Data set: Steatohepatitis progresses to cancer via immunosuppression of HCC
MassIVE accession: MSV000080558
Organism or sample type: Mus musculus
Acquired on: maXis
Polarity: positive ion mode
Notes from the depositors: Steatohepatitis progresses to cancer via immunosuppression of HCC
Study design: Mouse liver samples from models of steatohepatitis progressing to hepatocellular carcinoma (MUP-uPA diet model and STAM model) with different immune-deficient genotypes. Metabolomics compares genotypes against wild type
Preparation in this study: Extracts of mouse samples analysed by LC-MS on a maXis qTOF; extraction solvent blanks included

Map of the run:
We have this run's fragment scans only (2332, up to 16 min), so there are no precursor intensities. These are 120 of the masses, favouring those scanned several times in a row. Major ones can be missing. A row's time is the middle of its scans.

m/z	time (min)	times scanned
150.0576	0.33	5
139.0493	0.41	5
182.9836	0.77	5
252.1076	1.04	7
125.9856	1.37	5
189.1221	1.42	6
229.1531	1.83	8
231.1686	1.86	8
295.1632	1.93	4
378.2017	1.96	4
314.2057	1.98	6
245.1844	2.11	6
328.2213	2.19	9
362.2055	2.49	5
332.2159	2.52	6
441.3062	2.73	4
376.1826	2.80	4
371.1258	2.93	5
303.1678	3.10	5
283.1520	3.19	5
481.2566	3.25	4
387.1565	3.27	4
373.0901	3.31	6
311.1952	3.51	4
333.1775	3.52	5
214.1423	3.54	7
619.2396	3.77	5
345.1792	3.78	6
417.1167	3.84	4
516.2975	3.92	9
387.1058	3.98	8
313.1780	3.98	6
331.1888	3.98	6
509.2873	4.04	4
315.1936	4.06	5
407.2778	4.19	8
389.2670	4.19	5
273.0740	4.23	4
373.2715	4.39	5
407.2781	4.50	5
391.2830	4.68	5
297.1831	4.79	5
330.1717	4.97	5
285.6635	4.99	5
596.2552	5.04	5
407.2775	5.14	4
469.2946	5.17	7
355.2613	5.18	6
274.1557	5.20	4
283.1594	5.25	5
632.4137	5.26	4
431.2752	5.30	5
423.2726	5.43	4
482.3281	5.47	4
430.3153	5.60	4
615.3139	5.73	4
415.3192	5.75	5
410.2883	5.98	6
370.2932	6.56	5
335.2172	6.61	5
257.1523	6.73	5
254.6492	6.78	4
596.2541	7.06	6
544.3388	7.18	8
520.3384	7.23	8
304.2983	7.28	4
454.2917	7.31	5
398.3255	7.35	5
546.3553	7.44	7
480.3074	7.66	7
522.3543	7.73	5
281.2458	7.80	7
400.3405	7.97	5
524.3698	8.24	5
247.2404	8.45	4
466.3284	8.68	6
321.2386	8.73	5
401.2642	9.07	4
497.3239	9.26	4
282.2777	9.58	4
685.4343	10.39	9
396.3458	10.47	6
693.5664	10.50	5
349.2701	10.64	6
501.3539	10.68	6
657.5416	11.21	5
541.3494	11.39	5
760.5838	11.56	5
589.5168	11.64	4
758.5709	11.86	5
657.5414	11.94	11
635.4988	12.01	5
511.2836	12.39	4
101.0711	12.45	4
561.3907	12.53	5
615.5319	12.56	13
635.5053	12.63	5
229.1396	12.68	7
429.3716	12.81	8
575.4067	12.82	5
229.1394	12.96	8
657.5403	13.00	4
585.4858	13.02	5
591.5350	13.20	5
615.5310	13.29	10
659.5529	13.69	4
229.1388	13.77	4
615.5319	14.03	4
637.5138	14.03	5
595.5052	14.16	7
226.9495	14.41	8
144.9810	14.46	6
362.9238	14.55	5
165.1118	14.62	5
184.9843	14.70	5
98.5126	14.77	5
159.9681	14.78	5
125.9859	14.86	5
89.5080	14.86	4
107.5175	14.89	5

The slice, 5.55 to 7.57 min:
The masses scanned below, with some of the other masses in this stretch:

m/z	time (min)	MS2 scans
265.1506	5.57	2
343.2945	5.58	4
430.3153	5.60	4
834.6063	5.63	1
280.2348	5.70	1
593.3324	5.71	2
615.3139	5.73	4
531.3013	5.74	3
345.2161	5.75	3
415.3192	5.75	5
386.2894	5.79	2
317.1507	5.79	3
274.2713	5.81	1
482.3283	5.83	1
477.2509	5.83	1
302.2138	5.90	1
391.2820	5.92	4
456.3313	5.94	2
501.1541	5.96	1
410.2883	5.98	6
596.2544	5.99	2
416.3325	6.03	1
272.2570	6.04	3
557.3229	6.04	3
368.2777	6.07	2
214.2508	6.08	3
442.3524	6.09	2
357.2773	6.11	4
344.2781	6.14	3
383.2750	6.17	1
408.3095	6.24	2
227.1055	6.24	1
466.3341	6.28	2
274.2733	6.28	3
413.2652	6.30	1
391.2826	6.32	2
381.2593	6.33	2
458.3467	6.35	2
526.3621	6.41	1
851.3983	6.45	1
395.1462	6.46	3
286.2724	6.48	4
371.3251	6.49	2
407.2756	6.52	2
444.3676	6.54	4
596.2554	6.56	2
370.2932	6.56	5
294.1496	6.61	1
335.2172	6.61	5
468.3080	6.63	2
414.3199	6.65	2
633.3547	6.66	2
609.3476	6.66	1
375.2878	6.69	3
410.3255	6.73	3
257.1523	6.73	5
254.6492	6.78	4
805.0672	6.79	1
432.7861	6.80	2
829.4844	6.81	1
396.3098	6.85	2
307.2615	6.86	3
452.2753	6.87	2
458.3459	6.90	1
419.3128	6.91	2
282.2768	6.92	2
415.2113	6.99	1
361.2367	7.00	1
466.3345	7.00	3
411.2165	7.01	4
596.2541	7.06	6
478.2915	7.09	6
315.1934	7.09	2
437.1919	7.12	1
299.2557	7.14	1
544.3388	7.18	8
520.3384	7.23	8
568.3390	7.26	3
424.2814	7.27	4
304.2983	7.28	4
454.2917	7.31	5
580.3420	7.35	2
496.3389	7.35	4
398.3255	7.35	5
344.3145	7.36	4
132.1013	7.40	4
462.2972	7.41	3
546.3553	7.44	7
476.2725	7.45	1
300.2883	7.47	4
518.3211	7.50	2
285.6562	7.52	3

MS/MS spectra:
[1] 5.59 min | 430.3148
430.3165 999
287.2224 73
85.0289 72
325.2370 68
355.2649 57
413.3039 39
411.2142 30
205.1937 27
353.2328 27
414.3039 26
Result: acylcarnitine; CAR 16:1;O2; C23H43NO6; [M+H]+.
Fragment ions: 85.0289 C4H5O2+; 205.1937 C15H25+; 325.2370 C19H33O4+; 353.2328 C20H33O5+; 430.3165 C23H44NO6+ (precursor)

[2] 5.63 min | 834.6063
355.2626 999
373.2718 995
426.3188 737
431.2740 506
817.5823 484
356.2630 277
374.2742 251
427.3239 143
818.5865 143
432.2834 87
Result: The ion is C48H84NO10+. Likely class: Steroids and steroid derivatives.
Fragment ions: 355.2626 C24H35O2+; 373.2718 C24H37O3+; 426.3188 C24H44NO5+; 817.5823 C48H81O10+ (loss of NH3)

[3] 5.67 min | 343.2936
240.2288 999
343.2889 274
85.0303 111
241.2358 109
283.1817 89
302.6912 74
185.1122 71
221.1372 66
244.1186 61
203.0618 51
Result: The ion is C19H39N2O3+. Some main peaks are unassigned, so the spectrum may be mixed.

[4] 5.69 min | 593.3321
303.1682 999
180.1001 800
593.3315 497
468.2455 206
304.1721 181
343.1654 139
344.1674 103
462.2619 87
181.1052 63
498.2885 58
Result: Likely formula C33H44N4O6 ([M+H]+, ion C33H45N4O6+). Likely class: Tetrapyrroles and derivatives.
Possible structures for C33H44N4O6 [M+H]+ (probability): 47% Urobilinogen, CCC1=C(C)C(Cc2[nH]c(Cc3[nH]c(CC4NC(=O)C(C)=C4CC)c(C)c3CCC(=O)O)c(CCC(=O)O)c2C)NC1=O; 14% CCC1=C(C)C(Cc2[nH]c(Cc3[nH]c(CC4NC(=O)C(CC)=C4C)c(C)c3CCC(=O)O)c(CCC(=O)O)c2C)NC1=O; 39% other
Fragment ions: 180.1001 C10H14NO2+; 303.1682 C17H23N2O3+; 462.2619 C29H36NO4+; 468.2455 C26H34N3O5+; 593.3315 C33H45N4O6+ (precursor)

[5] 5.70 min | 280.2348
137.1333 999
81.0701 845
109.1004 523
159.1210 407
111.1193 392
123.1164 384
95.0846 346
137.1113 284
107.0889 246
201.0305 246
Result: No confident formula. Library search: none.

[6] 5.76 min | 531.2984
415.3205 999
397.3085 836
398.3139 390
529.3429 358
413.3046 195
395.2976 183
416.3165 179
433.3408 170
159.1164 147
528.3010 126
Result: The ion is C27H47O8S+. Likely class: Steroids and steroid derivatives.
Fragment ions: 159.1164 C12H15+; 397.3085 C24H45O2S+; 413.3046 C24H45O3S+; 415.3205 C24H47O3S+

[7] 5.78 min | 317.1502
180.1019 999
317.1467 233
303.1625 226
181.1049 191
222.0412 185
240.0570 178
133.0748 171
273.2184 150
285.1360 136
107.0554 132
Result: No confident formula. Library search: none.

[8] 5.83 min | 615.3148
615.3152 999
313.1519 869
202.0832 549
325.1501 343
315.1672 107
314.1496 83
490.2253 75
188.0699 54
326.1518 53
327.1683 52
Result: Elutes with scan 4, and the two masses fit one molecule, C33H44N4O6, as [M+H]+ there and [M+Na]+ here. [M+Na]+ of C33H44N4O6; best candidate, uncertain: Urobilinogen, CCC1=C(C)C(Cc2[nH]c(Cc3[nH]c(CC4NC(=O)C(C)=C4CC)c(C)c3CCC(=O)O)c(CCC(=O)O)c2C)NC1=O. Likely class: Tetrapyrroles and derivatives.
Possible structures for C33H44N4O6 [M+Na]+ (probability): 70% Urobilinogen, CCC1=C(C)C(Cc2[nH]c(Cc3[nH]c(CC4NC(=O)C(C)=C4CC)c(C)c3CCC(=O)O)c(CCC(=O)O)c2C)NC1=O; 8% CCC1=C(C)C(Cc2[nH]c(Cc3[nH]c(CC4NC(=O)C(CC)=C4C)c(C)c3CCC(=O)O)c(CCC(=O)O)c2C)NC1=O; 22% other
Fragment ions: 188.0699 C11H10NO2+; 202.0832 C10H13NNaO2+; 490.2253 C26H33N3NaO5+; 615.3152 C33H44N4NaO6+ (precursor)

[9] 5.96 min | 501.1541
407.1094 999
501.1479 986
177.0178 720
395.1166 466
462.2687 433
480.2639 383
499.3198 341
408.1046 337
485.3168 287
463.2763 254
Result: Best ion formula, uncertain: C29H25O8+. This scan alone may not settle the call. Some main peaks are unassigned, so the spectrum may be mixed.

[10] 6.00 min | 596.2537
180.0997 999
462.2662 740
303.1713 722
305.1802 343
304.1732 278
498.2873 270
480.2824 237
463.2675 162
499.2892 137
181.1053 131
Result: Best ion formula, uncertain: C26H46NO10S2+.
Possible structures for C26H45NO10S2 [M+H]+ (probability): 21% 3-Sulfocholyltaurine, CC(CCC(=O)NCCS(=O)(=O)O)C1CCC2C3C(O)CC4CC(OS(=O)(=O)O)CCC4(C)C3CC(O)C12C; 5% CC(CCC(=O)NCCS(=O)(=O)O)C1CCC2C3C(OS(=O)(=O)O)C(O)C4CC(O)CCC4(C)C3CCC12C; 4% CC(CCC(=O)NCCS(=O)(=O)O)C1CCC2C3C(OS(=O)(=O)O)CC4CC(O)CCC4(C)C3CC(O)C12C; 70% other
Fragment ions: 180.0997 C10H14NO2+; 303.1713 C22H23O+; 480.2824 C23H46NO5S2+; 498.2873 C26H44NO6S+ (loss of H2O4S); 499.2892 C26H43O9+ (loss of H3NOS2)

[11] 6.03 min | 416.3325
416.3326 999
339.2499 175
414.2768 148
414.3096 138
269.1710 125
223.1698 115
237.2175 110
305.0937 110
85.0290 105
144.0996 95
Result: Best ion formula, uncertain: C23H46NO5+. This scan alone may not settle the call.

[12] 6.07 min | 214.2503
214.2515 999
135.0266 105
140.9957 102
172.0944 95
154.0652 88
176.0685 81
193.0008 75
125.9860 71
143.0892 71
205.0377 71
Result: Best ion formula, uncertain: C14H32N+. This scan alone may not settle the call.

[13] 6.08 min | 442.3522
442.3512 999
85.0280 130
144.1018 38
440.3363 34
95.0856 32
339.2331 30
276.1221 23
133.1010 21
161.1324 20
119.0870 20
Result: CAR 18:1;O, C25H47NO5, [M+H]+; acylcarnitine by its class-specific fragments.
Fragment ions: 85.0280 C4H5O2+; 95.0856 C7H11+; 133.1010 C10H13+; 144.1018 C7H14NO2+; 161.1324 C12H17+; 442.3512 C25H48NO5+ (precursor)

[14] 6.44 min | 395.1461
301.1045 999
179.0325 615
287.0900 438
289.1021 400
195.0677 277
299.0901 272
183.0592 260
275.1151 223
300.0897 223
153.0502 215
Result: Best ion formula, uncertain: C23H23O6+. This scan alone may not settle the call. Some main peaks are unassigned, so the spectrum may be mixed.

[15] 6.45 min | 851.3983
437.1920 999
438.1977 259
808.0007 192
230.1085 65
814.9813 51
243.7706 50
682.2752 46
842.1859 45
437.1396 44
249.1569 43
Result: Best ion formula, uncertain: C48H60NaO12+. This scan alone may not settle the call.

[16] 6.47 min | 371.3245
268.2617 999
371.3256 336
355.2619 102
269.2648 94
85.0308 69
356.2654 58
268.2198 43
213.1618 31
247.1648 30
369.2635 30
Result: The ion is C21H43N2O3+.
Fragment ions: 268.2617 C17H34NO+; 371.3256 C21H43N2O3+ (precursor)

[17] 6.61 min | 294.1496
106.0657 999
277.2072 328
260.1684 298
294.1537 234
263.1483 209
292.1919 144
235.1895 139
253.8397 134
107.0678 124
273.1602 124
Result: Low-mass fragments fit 106.0657 C7H8N+. No confident formula. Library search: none.

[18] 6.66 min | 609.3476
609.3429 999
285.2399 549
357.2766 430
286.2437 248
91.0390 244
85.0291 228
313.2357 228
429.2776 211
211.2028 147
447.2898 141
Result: Losses from the precursor: C12H20O10 to 285.2399. Low-mass fragments fit 91.0390 C3H7O3+, 85.0291 C4H5O2+. No confident formula. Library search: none.

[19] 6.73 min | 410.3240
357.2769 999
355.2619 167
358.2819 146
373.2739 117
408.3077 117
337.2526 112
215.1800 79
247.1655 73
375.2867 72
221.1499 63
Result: [M+NH4]+ of C24H40O4; probably ChenoDeoxyCholic acid, CC(CCC(=O)O)C1CCC2C3C(O)CC4CC(O)CCC4(C)C3CCC12C or a near isomer. Likely class: Steroids and steroid derivatives.
Fragment ions: 357.2769 C24H37O2+ (loss of 2 H2O + NH3); 375.2867 C24H39O3+ (loss of H2O + NH3)

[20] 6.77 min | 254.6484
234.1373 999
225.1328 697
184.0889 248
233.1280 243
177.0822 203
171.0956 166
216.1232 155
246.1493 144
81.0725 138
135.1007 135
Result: No confident formula. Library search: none.

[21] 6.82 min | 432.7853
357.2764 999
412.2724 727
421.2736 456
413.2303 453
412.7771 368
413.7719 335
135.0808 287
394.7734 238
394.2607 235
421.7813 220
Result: Losses from the precursor: HF to 412.7771. Low-mass fragments fit 135.0808 C9H11O+. No confident formula. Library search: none.

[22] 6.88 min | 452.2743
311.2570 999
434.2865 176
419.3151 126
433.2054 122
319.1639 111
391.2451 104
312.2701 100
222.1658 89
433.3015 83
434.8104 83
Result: Lipid: LPE 16:1 (C21H42NO7P, [M+H]+).
Fragment ions: 311.2570 C19H35O3+; 319.1639 C15H28O5P+

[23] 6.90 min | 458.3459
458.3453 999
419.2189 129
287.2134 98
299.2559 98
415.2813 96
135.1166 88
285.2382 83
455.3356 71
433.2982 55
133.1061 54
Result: Best ion formula, uncertain: C25H48NO6+. This scan alone may not settle the call.

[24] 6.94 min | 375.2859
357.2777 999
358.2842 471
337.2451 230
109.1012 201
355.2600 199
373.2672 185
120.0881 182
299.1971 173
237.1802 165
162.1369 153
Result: This mass peaks at the same time as that of scan 19, and the two masses fit one molecule, C24H40O4, as [M+NH4]+ there and [M+H-H2O]+ here. That would make the ion C24H39O3+.
Fragment ions: 109.1012 C8H13+; 357.2777 C24H37O2+ (loss of H2O)

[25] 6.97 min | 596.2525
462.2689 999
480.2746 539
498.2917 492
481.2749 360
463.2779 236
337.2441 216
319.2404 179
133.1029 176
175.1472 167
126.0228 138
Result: Best ion formula, uncertain: C26H46NO10S2+. Likely class: Steroids and steroid derivatives.
Possible structures for C26H45NO10S2 [M+H]+ (probability): 14% 3-Sulfocholyltaurine, CC(CCC(=O)NCCS(=O)(=O)O)C1CCC2C3C(O)CC4CC(OS(=O)(=O)O)CCC4(C)C3CC(O)C12C; 7% CC(CCC(=O)NCCS(=O)(=O)O)C1CCC2C3C(OS(=O)(=O)O)CC4CC(O)CCC4(C)C3CC(O)C12C; 5% CC(CCC(=O)NCCS(=O)(=O)O)C1CCC2C3C(OS(=O)(=O)O)C(O)C4CC(O)CCC4(C)C3CCC12C; 74% other
Fragment ions: 133.1029 C7H17S+; 175.1472 C13H19+; 319.2404 C24H31+; 481.2749 C26H41O8+

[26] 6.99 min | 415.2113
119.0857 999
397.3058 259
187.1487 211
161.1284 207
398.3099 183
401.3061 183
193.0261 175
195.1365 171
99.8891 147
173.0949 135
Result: Best ion formula, uncertain: C24H31O6+. This scan alone may not settle the call.

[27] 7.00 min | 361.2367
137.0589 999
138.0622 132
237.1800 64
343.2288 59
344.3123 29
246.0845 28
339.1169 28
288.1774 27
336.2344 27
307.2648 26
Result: Likely formula C22H32O4 ([M+H]+, ion C22H33O4+). This scan alone may not settle the call.
Fragment ions: 137.0589 C8H9O2+

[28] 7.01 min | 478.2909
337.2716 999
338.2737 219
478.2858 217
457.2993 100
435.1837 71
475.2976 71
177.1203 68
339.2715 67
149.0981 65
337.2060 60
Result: LPE 18:2, C23H44NO7P, [M+H]+; lysophosphatidylethanolamine by its class-specific fragments.
Fragment ions: 337.2716 C21H37O3+; 478.2858 C23H45NO7P+ (precursor)

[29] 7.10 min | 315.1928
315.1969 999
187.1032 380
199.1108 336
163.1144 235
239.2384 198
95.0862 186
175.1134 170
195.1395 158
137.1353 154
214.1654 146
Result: Low-mass fragments fit 95.0862 C7H11+. No confident formula. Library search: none.

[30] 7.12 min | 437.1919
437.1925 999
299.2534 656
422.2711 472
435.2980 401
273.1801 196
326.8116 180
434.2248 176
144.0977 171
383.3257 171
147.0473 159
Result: Best ion formula, uncertain: C24H30NaO6+. This ion alone may not settle the call. Some main peaks are unassigned, so the spectrum may be mixed.

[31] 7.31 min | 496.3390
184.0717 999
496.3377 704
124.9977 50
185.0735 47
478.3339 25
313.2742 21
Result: The ion is C24H51NO7P+. Likely class: Glycerophospholipids.
Fragment ions: 184.0717 C5H15NO4P+; 496.3377 C24H51NO7P+ (precursor)

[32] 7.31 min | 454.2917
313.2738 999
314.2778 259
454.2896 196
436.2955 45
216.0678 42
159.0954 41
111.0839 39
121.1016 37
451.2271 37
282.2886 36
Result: lysophosphatidylethanolamine; LPE 16:0; C21H44NO7P; [M+H]+.
Fragment ions: 313.2738 C19H37O3+; 454.2896 C21H45NO7P+ (precursor)

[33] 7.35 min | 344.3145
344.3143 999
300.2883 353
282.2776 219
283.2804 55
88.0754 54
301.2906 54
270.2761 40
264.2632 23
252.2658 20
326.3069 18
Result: Likely formula C20H41NO3 ([M+H]+, ion C20H42NO3+).
Possible structures for C20H41NO3 [M+H]+ (probability): 10% 4-(hydroxymethyl)-2-methyl-6-tetradecyl-1,3-oxazinan-5-ol, CCCCCCCCCCCCCCC1OC(C)NC(CO)C1O; 90% other
Fragment ions: 88.0754 C4H10NO+; 252.2658 C17H34N+ (loss of C3H8O3); 270.2761 C17H36NO+ (loss of C3H6O2); 282.2776 C18H36NO+ (loss of C2H6O2); 300.2883 C18H38NO2+ (loss of C2H4O); 344.3143 C20H42NO3+ (precursor)

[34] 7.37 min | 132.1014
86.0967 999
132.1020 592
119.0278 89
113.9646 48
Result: Likely formula C6H13NO2 ([M+H]+, ion C6H14NO2+). Likely class: Carboxylic acids and derivatives.
Fragment ions: 86.0967 C5H12N+ (loss of CH2O2); 132.1020 C6H14NO2+ (precursor)

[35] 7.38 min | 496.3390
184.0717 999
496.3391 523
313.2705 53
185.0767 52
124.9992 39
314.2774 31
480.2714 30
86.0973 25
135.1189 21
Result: The ion is C24H51NO7P+. Likely class: Glycerophospholipids.
Fragment ions: 184.0717 C5H15NO4P+; 313.2705 C19H37O3+; 496.3391 C24H51NO7P+ (precursor)

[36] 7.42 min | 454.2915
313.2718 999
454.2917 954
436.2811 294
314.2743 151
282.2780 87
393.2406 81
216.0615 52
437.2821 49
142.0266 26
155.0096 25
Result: [M+H]+ of LPE 16:0, C21H44NO7P (rule-based lipid annotation).
Fragment ions: 216.0615 C5H15NO6P+; 282.2780 C18H36NO+; 313.2718 C19H37O3+; 393.2406 C19H38O6P+ (loss of C2H7NO); 436.2811 C21H43NO6P+ (loss of H2O); 454.2917 C21H45NO7P+ (precursor)

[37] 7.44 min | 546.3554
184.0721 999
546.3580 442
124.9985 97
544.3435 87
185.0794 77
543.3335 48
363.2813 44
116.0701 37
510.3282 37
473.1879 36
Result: lysophosphatidylcholine; LPC 20:3; C28H52NO7P; [M+H]+.
Fragment ions: 124.9985 C2H6O4P+; 184.0721 C5H15NO4P+; 185.0794 C9H13O4+; 546.3580 C28H53NO7P+ (precursor)

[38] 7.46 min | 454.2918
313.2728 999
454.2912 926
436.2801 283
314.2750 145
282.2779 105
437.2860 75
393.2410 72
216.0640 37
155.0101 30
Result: Level 3: LPE 16:0 | C21H44NO7P | [M+H]+.
Fragment ions: 282.2779 C18H36NO+; 313.2728 C19H37O3+; 393.2410 C19H38O6P+ (loss of C2H7NO); 436.2801 C21H43NO6P+ (loss of H2O); 454.2912 C21H45NO7P+ (precursor)

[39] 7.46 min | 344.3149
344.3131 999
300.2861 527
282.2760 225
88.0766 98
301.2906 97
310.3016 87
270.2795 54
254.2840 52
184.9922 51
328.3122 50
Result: The ion is C20H42NO3+.
Possible structures for C20H41NO3 [M+H]+ (probability): 4% N-[2-(2-hydroxyethoxy)ethyl]hexadecanamide, CCCCCCCCCCCCCCCC(=O)NCCOCCO; 4% 1-hydroxyethyl 2-(dimethylamino)hexadecanoate, CCCCCCCCCCCCCCC(C(=O)OC(C)O)N(C)C; 3% 1-hydroxyethyl 2-(diethylamino)tetradecanoate, CCCCCCCCCCCCC(C(=O)OC(C)O)N(CC)CC; 89% other
Fragment ions: 254.2840 C17H36N+ (loss of C3H6O3); 270.2795 C17H36NO+ (loss of C3H6O2); 282.2760 C18H36NO+ (loss of C2H6O2); 300.2861 C18H38NO2+ (loss of C2H4O); 344.3131 C20H42NO3+ (precursor)

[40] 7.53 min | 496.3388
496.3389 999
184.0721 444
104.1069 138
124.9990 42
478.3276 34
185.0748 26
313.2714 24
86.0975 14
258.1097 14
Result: [M+H]+ of LPC 16:0, C24H50NO7P (rule-based lipid annotation).
Fragment ions: 104.1069 C5H14NO+; 124.9990 C2H6O4P+; 184.0721 C5H15NO4P+; 313.2714 C19H37O3+; 478.3276 C24H49NO6P+ (loss of H2O); 496.3389 C24H51NO7P+ (precursor)

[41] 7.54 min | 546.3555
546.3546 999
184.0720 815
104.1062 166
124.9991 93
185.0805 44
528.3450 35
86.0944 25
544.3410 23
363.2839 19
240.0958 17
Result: [M+H]+ of LPC 20:3, C28H52NO7P (rule-based lipid annotation).
Fragment ions: 104.1062 C5H14NO+; 124.9991 C2H6O4P+; 184.0720 C5H15NO4P+; 185.0805 C9H13O4+; 528.3450 C28H51NO6P+ (loss of H2O); 546.3546 C28H53NO7P+ (precursor)

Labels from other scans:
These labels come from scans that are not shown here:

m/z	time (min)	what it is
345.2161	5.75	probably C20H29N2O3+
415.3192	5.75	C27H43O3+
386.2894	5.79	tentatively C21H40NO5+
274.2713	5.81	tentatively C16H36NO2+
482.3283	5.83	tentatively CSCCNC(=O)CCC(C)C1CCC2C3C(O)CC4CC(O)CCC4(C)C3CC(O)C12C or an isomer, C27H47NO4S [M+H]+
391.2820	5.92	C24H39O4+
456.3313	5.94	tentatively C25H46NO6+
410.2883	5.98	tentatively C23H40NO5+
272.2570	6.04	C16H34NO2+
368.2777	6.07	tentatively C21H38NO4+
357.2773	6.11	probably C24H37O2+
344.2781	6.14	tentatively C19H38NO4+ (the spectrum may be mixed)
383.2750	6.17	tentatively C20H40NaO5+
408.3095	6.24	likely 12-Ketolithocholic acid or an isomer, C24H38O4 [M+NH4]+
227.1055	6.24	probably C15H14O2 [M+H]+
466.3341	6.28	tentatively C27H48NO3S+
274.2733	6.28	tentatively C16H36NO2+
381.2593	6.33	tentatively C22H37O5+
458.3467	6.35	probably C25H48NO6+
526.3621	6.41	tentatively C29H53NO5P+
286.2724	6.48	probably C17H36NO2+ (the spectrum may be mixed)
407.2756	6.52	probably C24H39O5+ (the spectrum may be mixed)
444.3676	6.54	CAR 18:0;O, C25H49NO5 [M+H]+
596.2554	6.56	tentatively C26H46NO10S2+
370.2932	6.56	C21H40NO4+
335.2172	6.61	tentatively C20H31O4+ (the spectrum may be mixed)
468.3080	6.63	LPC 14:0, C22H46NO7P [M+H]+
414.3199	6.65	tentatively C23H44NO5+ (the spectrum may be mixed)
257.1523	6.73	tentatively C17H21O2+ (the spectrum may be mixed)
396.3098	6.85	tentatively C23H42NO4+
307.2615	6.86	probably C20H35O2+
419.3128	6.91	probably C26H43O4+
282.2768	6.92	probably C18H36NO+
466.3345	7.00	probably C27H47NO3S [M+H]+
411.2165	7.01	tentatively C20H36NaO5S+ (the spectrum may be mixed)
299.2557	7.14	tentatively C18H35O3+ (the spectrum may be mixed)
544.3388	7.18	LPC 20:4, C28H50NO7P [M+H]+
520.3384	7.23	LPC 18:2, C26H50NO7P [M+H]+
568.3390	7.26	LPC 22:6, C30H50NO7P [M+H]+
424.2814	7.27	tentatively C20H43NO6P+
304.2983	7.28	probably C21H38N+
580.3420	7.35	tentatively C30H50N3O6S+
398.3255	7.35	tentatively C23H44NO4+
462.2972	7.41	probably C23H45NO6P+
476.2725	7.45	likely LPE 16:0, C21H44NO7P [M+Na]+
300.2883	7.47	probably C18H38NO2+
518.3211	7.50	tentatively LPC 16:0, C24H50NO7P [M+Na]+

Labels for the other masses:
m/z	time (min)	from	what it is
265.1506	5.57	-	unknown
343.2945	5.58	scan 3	probably C19H39N2O3+ (the spectrum may be mixed)
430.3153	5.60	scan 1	CAR 16:1;O2, C23H43NO6 [M+H]+
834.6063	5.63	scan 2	C48H84NO10+
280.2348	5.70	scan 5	unknown
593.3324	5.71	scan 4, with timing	probably [M+H]+ of the molecule that gives 615.3139 (tentatively Urobilinogen)
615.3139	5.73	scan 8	tentatively Urobilinogen, C33H44N4O6 [M+Na]+
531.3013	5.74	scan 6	C27H47O8S+
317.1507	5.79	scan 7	unknown
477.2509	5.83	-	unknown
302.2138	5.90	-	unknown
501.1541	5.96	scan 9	tentatively C29H25O8+ (the spectrum may be mixed)
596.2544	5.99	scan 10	tentatively C26H46NO10S2+
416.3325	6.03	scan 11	tentatively C23H46NO5+
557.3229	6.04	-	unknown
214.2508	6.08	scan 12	tentatively C14H32N+
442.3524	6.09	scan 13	CAR 18:1;O, C25H47NO5 [M+H]+
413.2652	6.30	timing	probably [M+Na]+ of the molecule that gives 408.3095 (likely 12-Ketolithocholic acid or an isomer)
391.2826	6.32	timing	probably [M+H]+ of the molecule that gives 408.3095 (likely 12-Ketolithocholic acid or an isomer)
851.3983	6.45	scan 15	tentatively C48H60NaO12+
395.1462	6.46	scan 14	tentatively C23H23O6+ (the spectrum may be mixed)
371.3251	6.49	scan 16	C21H43N2O3+
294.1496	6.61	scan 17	unknown
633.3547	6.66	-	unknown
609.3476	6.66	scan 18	unknown
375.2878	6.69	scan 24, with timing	probably [M+H-H2O]+ of the molecule that gives 410.3255 (likely ChenoDeoxyCholic acid or an isomer)
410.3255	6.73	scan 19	likely ChenoDeoxyCholic acid or an isomer, C24H40O4 [M+NH4]+
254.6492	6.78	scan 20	unknown
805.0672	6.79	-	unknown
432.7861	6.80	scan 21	unknown
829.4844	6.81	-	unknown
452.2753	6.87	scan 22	LPE 16:1, C21H42NO7P [M+H]+
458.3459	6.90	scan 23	tentatively C25H48NO6+
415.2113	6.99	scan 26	tentatively C24H31O6+
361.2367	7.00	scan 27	probably C22H32O4 [M+H]+
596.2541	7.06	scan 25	tentatively C26H46NO10S2+
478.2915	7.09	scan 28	LPE 18:2, C23H44NO7P [M+H]+
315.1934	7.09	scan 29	unknown
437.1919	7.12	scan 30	tentatively C24H30NaO6+ (the spectrum may be mixed)
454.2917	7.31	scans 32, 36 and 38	LPE 16:0, C21H44NO7P [M+H]+
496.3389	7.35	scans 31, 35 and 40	LPC 16:0, C24H50NO7P [M+H]+
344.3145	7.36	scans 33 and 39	probably C20H41NO3 [M+H]+
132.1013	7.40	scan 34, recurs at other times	probably C6H13NO2 [M+H]+ (perhaps background, or a peak's tail)
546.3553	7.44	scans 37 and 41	LPC 20:3, C28H52NO7P [M+H]+
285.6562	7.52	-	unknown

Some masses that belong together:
- At 5.73 min, 2 masses probably come from one molecule, tentatively Urobilinogen (C33H44N4O6): 615.3139 [M+Na]+ and 593.3324 [M+H]+.
- At 6.24 min, 3 masses probably come from one molecule, likely 12-Ketolithocholic acid or an isomer (C24H38O4): 408.3095 [M+NH4]+, 391.2826 [M+H]+ and 413.2652 [M+Na]+.
- At 6.73 min, 2 masses probably come from one molecule, likely ChenoDeoxyCholic acid or an isomer (C24H40O4): 410.3255 [M+NH4]+ and 375.2878 [M+H-H2O]+.